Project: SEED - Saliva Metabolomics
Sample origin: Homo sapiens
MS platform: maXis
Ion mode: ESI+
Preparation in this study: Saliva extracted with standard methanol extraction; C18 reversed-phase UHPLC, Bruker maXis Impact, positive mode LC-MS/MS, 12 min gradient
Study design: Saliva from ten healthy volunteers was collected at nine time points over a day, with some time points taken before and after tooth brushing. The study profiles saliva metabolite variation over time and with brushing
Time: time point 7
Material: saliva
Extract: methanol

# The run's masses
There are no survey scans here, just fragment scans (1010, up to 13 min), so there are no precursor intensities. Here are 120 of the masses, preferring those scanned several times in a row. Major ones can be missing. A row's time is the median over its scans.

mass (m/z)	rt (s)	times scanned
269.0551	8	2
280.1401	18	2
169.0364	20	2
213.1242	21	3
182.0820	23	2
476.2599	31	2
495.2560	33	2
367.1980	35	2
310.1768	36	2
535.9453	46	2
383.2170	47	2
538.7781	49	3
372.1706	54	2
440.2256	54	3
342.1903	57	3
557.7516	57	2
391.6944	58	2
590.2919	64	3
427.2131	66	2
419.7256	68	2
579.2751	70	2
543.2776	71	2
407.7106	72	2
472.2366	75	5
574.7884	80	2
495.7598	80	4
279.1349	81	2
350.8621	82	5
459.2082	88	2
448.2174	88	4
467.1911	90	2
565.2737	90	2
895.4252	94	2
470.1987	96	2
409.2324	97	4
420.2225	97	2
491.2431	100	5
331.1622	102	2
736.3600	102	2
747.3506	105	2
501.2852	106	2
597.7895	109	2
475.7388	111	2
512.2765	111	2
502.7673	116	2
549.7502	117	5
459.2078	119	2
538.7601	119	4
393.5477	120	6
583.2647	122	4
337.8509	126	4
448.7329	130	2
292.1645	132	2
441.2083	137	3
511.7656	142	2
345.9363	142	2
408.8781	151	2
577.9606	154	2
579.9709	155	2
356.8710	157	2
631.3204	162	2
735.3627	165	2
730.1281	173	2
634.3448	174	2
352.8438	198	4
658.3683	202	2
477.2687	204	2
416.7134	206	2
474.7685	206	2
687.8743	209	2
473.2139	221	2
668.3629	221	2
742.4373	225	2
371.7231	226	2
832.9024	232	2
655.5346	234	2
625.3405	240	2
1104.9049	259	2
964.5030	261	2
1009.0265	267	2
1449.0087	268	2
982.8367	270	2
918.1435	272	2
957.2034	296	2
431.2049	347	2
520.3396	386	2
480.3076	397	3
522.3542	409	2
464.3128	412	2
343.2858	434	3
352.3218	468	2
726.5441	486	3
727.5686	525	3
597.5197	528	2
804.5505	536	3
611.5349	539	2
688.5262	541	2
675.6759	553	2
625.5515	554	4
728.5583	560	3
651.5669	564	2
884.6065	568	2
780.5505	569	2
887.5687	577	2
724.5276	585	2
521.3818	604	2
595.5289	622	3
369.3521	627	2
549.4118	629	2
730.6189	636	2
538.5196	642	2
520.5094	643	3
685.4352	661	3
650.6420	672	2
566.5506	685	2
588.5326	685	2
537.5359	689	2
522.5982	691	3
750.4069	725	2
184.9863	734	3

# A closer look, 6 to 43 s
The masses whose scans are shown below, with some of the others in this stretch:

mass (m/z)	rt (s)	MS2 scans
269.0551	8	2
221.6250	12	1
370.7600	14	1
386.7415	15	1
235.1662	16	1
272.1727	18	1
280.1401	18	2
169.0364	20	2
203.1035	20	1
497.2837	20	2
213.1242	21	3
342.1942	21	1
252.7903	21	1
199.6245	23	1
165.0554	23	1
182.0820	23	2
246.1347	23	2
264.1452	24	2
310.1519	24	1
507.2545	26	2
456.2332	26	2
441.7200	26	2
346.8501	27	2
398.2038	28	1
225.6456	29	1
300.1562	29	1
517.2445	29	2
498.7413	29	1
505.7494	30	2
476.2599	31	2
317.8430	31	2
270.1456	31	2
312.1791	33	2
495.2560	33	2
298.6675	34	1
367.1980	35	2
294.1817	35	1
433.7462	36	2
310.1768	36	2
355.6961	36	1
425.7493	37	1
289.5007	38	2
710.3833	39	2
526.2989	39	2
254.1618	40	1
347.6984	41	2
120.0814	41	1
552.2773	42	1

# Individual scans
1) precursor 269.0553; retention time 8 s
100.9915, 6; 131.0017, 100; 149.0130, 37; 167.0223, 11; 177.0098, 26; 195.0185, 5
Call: Likely metal adduct ion.

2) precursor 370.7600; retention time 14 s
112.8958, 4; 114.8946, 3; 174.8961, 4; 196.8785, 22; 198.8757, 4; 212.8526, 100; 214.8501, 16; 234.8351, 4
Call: Likely inorganic or metal-containing ion.

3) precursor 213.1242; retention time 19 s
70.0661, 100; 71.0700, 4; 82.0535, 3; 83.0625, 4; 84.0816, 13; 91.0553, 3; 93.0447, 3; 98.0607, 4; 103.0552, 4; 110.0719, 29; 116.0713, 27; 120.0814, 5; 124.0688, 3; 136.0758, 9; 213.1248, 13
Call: Tentatively Pro-Pro, O=C(O)C1CCCN1C(=O)C1CCCN1 or a related isomer (C10H16N2O3, [M+H]+). Class: Carboxylic acids and derivatives.
Peak assignments: 70.0661 C4H8N+ (C6H9NO3 lost); 84.0816 C5H10N+ (C5H7NO3 lost); 98.0607 C5H8NO+ (C5H9NO2 lost); 116.0713 C5H10NO2+ (C5H7NO lost); 120.0814 C8H10N+ (C2H7NO3 lost); 136.0758 C8H10NO+ (C2H7NO2 lost); 213.1248 C10H17N2O3+ precursor

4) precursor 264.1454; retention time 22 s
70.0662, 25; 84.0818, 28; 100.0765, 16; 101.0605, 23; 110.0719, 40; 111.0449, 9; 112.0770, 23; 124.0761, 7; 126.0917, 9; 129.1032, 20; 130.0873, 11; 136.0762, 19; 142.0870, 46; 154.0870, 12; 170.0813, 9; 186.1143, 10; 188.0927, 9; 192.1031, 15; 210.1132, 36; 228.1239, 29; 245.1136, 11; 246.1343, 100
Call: Tentative composition C11H22NO6+.
Peak assignments: 70.0662 C4H8N+ (C7H14O6 lost); 84.0818 C5H10N+ (C6H12O6 lost); 100.0765 C5H10NO+ (C6H12O5 lost); 101.0605 C5H9O2+ (C6H13NO4 lost); 111.0449 C6H7O2+; 112.0770 C6H10NO+ (C5H12O5 lost); 124.0761 C7H10NO+; 126.0917 C7H12NO+ (C4H10O5 lost); 130.0873 C6H12NO2+ (C5H10O4 lost); 136.0762 C8H10NO+; 142.0870 C7H12NO2+ (C4H10O4 lost); 154.0870 C8H12NO2+; 170.0813 C8H12NO3+; 186.1143 C9H16NO3+ (C2H6O3 lost); 188.0927 C8H14NO4+ (C3H8O2 lost); 192.1031 C11H14NO2+; 210.1132 C11H16NO3+ (3 H2O lost); 228.1239 C11H18NO4+ (2 H2O lost); 246.1343 C11H20NO5+ (H2O lost)

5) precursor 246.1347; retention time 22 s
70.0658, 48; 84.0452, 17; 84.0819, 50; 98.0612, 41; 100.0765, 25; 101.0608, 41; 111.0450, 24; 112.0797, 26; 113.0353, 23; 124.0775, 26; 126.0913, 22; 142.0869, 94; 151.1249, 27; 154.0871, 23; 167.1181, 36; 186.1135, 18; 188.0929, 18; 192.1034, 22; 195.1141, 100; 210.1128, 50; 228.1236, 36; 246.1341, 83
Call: The ion is C11H20NO5+. This scan alone may not settle the call.
Peak assignments: 70.0658 C4H8N+ (C7H12O5 lost); 84.0452 C4H6NO+ (C7H14O4 lost); 84.0819 C5H10N+ (C6H10O5 lost); 98.0612 C5H8NO+ (C6H12O4 lost); 100.0765 C5H10NO+ (C6H10O4 lost); 101.0608 C5H9O2+ (C6H11NO3 lost); 111.0450 C6H7O2+ (C5H13NO3 lost); 126.0913 C7H12NO+ (C4H8O4 lost); 142.0869 C7H12NO2+ (C4H8O3 lost); 154.0871 C8H12NO2+ (C3H8O3 lost); 186.1135 C9H16NO3+ (C2H4O2 lost); 188.0929 C8H14NO4+ (C3H6O lost); 192.1034 C11H14NO2+ (3 H2O lost); 210.1128 C11H16NO3+ (2 H2O lost); 228.1236 C11H18NO4+ (H2O lost); 246.1341 C11H20NO5+ precursor

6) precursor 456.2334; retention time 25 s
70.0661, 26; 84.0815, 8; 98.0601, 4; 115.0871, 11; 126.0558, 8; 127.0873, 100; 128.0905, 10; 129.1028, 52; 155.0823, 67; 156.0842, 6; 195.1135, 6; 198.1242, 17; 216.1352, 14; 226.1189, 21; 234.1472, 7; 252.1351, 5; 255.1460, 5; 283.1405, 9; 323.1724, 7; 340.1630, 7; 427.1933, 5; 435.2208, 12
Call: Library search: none. Tentative formulas, best first: C21H34N3O8+, score 0.10. Fragments with one fitting formula: 115.0871 C5H11N2O+, 84.0815 C5H10N+, 70.0661 C4H8N+.

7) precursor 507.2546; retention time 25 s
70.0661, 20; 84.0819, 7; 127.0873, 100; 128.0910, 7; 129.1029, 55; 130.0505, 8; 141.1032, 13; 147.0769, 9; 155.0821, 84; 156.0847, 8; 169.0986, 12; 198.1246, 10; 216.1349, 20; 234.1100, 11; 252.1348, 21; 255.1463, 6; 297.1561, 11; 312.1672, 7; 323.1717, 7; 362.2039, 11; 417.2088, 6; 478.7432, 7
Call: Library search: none. Formula: undetermined. Fragments with one fitting formula: 130.0505 C5H8NO3+, 84.0819 C5H10N+, 70.0661 C4H8N+.

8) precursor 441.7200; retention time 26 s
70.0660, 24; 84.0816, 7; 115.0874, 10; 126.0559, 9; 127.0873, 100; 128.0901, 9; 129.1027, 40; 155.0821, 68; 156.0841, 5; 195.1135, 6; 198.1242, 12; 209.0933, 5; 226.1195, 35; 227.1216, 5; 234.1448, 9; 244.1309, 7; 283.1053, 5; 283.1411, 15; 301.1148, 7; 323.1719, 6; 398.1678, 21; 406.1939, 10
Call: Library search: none. Formula: undetermined. Fragments with one fitting formula: 115.0874 C5H11N2O+, 84.0816 C5H10N+, 70.0660 C4H8N+.

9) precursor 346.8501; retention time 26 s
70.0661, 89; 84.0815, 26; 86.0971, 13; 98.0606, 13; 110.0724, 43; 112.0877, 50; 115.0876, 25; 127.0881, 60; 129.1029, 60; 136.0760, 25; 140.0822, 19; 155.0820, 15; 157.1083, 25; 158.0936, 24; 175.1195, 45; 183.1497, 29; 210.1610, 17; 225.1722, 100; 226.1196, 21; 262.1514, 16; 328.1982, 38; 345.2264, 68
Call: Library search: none. Formula: undetermined. Fragments with one fitting formula: 127.0881 C6H11N2O+, 115.0876 C5H11N2O+, 86.0971 C5H12N+, 84.0815 C5H10N+, 70.0661 C4H8N+.

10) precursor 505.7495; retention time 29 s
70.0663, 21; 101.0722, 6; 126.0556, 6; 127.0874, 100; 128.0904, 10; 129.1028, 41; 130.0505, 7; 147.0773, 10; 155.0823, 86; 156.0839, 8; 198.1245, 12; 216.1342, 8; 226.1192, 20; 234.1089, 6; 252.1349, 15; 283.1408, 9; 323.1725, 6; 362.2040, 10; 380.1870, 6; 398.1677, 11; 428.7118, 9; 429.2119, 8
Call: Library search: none. Formula: undetermined. Fragments with one fitting formula: 130.0505 C5H8NO3+, 101.0722 C4H9N2O+, 70.0663 C4H8N+.

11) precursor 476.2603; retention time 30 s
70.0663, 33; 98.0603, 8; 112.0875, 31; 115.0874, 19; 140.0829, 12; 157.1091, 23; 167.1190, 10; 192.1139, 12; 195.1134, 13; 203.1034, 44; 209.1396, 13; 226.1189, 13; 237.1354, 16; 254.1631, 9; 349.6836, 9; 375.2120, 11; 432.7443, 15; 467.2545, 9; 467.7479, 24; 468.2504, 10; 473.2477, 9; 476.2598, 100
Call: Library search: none. Formula: undetermined. Fragments with one fitting formula: 115.0874 C5H11N2O+, 70.0663 C4H8N+.

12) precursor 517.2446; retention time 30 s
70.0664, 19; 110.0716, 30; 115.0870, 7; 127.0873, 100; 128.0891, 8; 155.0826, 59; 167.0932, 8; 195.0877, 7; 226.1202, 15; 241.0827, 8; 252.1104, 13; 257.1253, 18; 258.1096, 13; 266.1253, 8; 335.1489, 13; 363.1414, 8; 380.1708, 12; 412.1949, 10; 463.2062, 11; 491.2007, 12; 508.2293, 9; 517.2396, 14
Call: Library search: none. Formula: undetermined. Fragments with one fitting formula: 115.0870 C5H11N2O+, 70.0664 C4H8N+.

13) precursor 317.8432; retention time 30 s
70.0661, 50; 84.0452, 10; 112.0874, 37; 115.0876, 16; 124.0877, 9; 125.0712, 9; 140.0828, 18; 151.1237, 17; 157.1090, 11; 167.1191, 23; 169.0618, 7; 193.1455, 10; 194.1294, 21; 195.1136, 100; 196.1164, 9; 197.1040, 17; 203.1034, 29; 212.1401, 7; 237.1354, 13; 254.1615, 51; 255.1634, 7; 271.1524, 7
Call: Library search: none. Formula: undetermined. Fragments with one fitting formula: 115.0876 C5H11N2O+, 84.0452 C4H6NO+, 70.0661 C4H8N+.

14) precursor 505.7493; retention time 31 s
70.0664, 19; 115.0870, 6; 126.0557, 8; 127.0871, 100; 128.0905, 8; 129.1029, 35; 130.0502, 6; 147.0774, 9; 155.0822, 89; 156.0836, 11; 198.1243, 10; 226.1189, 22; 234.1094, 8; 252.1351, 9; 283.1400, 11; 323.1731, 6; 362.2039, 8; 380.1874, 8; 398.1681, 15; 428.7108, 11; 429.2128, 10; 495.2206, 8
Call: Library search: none. Formula: undetermined. Fragments with one fitting formula: 130.0502 C5H8NO3+, 115.0870 C5H11N2O+, 70.0664 C4H8N+.

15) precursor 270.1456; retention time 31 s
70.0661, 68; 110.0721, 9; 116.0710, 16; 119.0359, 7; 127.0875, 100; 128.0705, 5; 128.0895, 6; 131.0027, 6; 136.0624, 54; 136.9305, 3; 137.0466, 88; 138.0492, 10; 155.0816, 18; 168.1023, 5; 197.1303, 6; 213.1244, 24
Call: Likely Gly-Pro-Pro, NCC(=O)N1CCCC1C(=O)N1CCCC1C(=O)O or a close isomer (C12H19N3O4, [M+H]+).
Peak assignments: 70.0661 C4H8N+; 110.0721 C5H8N3+ (C7H12O4 lost); 116.0710 C5H10NO2+ (C7H10N2O2 lost); 127.0875 C6H11N2O+ (C6H9NO3 lost); 128.0705 C6H10NO2+ (C6H10N2O2 lost); 168.1023 C9H14NO2+ (C3H6N2O2 lost); 197.1303 C10H17N2O2+ (C2H3NO2 lost); 213.1244 C10H17N2O3+ (C2H3NO lost)

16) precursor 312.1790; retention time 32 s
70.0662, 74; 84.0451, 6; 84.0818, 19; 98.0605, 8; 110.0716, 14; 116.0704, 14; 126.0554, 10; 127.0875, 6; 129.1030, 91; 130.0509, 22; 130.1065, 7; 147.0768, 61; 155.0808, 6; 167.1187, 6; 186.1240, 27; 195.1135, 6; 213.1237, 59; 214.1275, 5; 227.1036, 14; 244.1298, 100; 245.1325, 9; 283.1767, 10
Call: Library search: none. Formula: undetermined. Fragments with one fitting formula: 116.0704 C5H10NO2+, 84.0818 C5H10N+, 84.0451 C4H6NO+, 70.0662 C4H8N+.

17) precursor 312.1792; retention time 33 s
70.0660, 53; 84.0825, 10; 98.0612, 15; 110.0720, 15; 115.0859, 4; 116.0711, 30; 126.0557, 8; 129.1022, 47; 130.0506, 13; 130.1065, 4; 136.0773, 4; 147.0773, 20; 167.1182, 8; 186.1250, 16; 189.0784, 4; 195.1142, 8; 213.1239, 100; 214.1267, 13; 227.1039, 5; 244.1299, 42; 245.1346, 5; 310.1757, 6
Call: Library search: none. Formula: undetermined. Fragments with one fitting formula: 130.0506 C5H8NO3+, 116.0711 C5H10NO2+, 98.0612 C5H8NO+, 70.0660 C4H8N+.

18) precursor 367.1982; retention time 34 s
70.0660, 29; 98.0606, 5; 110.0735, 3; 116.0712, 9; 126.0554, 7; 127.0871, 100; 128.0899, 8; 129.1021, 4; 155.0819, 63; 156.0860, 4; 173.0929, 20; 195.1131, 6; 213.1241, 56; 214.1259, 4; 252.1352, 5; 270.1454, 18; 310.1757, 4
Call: Tentatively NCC(=O)N1CCCC1C(=O)N1CCCC1C(=O)N1CCCC1C(=O)O or a related isomer (C17H26N4O5, [M+H]+). Class: Polypeptides.
Peak assignments: 70.0660 C4H8N+; 98.0606 C5H8NO+; 116.0712 C5H10NO2+; 126.0554 C6H8NO2+; 127.0871 C6H11N2O+; 129.1021 C6H13N2O+; 173.0929 C7H13N2O3+ (C10H14N2O2 lost); 195.1131 C10H15N2O2+ (C7H12N2O3 lost); 213.1241 C10H17N2O3+ (C7H10N2O2 lost); 252.1352 C12H18N3O3+ (C5H9NO2 lost); 270.1454 C12H20N3O4+ (C5H7NO lost); 310.1757 C15H24N3O4+ (C2H3NO lost)

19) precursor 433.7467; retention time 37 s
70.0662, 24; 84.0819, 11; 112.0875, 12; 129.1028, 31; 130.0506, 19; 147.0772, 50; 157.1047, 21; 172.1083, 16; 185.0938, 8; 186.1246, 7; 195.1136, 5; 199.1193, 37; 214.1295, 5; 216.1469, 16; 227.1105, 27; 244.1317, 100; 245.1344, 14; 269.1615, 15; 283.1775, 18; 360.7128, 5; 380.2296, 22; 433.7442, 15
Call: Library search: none. Formula: undetermined. Fragments with one fitting formula: 130.0506 C5H8NO3+, 84.0819 C5H10N+, 70.0662 C4H8N+.

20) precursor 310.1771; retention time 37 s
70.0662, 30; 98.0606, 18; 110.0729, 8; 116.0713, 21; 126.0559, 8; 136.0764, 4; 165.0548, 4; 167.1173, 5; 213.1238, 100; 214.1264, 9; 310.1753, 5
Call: Tentatively Pro-Pro-Pro, O=C(O)C1CCCN1C(=O)C1CCCN1C(=O)C1CCCN1 or a related isomer (C15H23N3O4, [M+H]+). Class: Polypeptides.
Peak assignments: 70.0662 C4H8N+; 98.0606 C5H8NO+; 116.0713 C5H10NO2+ (C10H14N2O2 lost); 126.0559 C6H8NO2+ (C9H16N2O2 lost); 167.1173 C9H15N2O+ (C6H9NO3 lost); 213.1238 C10H17N2O3+ (C5H7NO lost); 310.1753 C15H24N3O4+ precursor

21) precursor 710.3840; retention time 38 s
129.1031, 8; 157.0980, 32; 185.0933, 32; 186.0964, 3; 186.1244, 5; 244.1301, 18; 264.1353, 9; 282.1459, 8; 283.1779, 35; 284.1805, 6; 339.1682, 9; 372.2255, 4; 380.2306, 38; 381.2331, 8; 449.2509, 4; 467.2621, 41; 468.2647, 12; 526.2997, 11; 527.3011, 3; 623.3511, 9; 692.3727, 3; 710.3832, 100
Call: Likely formula C31H51N9O10 ([M+H]+, ion C31H52N9O10+).
Peak assignments: 129.1031 C6H13N2O+; 157.0980 C7H13N2O2+; 185.0933 C8H13N2O3+; 186.1244 C8H16N3O2+; 264.1353 C13H18N3O3+; 623.3511 C28H47N8O8+ (C3H5NO2 lost); 692.3727 C31H50N9O9+ (H2O lost); 710.3832 C31H52N9O10+ precursor
Chance of each structure for C31H51N9O10 [M+H]+: NCCCCC(NC(=O)CNC(=O)C1CCCN1C(=O)C1CCCN1C(=O)C(N)CO)C(=O)N1CCCC1C(=O)NC(CCC(N)=O)C(=O)O (in silico): 0.19; not listed: 0.81

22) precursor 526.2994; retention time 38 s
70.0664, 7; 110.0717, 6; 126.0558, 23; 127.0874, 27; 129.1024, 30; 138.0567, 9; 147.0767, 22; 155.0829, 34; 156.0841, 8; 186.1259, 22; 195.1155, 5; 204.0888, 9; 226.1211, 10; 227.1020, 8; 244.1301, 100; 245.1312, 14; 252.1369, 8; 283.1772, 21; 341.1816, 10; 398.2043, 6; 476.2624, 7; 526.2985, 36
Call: Likely formula C23H39N7O7 ([M+H]+, ion C23H40N7O7+). Class: Polypeptides.
Peak assignments: 70.0664 C4H8N+; 110.0717 C5H8N3+; 126.0558 C6H8NO2+; 127.0874 C6H11N2O+; 129.1024 C6H13N2O+; 138.0567 C7H8NO2+; 147.0767 C5H11N2O3+; 398.2043 C17H28N5O6+ (C6H12N2O lost); 476.2624 C22H34N7O5+; 526.2985 C23H40N7O7+ precursor
Chance of each structure for C23H39N7O7 [M+H]+: NCCCCC(N)C(=O)NCC(=O)N1CCCC1C(=O)N1CCCC1C(=O)NC(CCC(N)=O)C(=O)O (in silico): 0.11; NCCCCC(NC(=O)C1CCCN1C(=O)CN)C(=O)N1CCCC1C(=O)NC(CCC(N)=O)C(=O)O (in silico): 0.05; NCCCCC(NC(=O)CN)C(=O)N1CCCC1C(=O)N1CCCC1C(=O)NC(CCC(N)=O)C(=O)O (in silico): 0.03; not listed: 0.81

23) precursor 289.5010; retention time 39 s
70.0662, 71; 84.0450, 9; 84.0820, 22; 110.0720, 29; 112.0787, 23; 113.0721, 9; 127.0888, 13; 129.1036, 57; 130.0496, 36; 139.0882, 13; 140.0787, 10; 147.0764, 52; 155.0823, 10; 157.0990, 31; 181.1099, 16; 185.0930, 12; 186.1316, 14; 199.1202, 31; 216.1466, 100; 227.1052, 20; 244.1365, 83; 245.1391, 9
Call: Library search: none. Formula: undetermined. Fragments with one fitting formula: 84.0820 C5H10N+, 84.0450 C4H6NO+, 70.0662 C4H8N+.

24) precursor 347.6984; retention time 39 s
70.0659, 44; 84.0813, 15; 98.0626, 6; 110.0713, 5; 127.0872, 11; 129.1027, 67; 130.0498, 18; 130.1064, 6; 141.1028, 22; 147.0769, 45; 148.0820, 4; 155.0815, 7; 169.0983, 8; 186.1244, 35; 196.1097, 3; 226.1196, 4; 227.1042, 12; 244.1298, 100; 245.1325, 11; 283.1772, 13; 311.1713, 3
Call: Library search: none. Formula: undetermined. Fragments with one fitting formula: 84.0813 C5H10N+, 70.0659 C4H8N+.

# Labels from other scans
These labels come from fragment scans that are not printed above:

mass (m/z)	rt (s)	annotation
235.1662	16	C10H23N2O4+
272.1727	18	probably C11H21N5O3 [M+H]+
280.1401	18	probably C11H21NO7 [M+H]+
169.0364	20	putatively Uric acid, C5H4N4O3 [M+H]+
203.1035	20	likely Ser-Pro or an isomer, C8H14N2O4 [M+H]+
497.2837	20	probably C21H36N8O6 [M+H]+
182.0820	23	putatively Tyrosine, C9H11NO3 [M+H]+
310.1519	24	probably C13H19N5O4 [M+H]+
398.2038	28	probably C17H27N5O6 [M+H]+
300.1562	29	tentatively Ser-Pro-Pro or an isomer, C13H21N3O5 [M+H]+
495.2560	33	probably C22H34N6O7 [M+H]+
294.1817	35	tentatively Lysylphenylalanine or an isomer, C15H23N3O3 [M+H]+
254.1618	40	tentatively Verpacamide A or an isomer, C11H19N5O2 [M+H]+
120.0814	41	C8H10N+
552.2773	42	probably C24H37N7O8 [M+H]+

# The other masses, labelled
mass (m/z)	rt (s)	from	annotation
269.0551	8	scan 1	probably a metal adduct ion
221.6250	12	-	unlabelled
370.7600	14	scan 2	probably an inorganic or metal-containing ion
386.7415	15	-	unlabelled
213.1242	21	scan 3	tentatively Pro-Pro or an isomer, C10H16N2O3 [M+H]+
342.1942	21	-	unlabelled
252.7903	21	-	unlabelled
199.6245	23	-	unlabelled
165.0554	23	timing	probably [M+H-NH3]+ of the molecule that gives 182.0820 (putatively Tyrosine)
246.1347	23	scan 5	probably C11H20NO5+
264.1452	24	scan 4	tentatively C11H22NO6+
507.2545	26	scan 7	unlabelled
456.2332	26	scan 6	unlabelled
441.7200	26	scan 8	unlabelled
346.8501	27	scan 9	unlabelled
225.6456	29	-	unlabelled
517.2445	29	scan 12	unlabelled
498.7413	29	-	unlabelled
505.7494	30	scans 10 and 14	unlabelled
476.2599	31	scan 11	unlabelled
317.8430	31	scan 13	unlabelled
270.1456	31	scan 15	likely Gly-Pro-Pro or an isomer, C12H19N3O4 [M+H]+
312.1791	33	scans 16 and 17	unlabelled
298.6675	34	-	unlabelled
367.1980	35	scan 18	tentatively NCC(=O)N1CCCC1C(=O)N1CCCC1C(=O)N1CCCC1C(=O)O or an isomer, C17H26N4O5 [M+H]+
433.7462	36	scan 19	unlabelled
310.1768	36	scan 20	tentatively Pro-Pro-Pro or an isomer, C15H23N3O4 [M+H]+
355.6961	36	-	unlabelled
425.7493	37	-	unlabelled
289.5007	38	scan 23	unlabelled
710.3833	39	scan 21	probably C31H51N9O10 [M+H]+
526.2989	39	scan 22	probably C23H39N7O7 [M+H]+
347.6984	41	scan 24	unlabelled

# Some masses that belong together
- At 23 s, 2 masses probably come from one molecule, putatively Tyrosine (C9H11NO3): 182.0820 [M+H]+ and 165.0554 [M+H-NH3]+.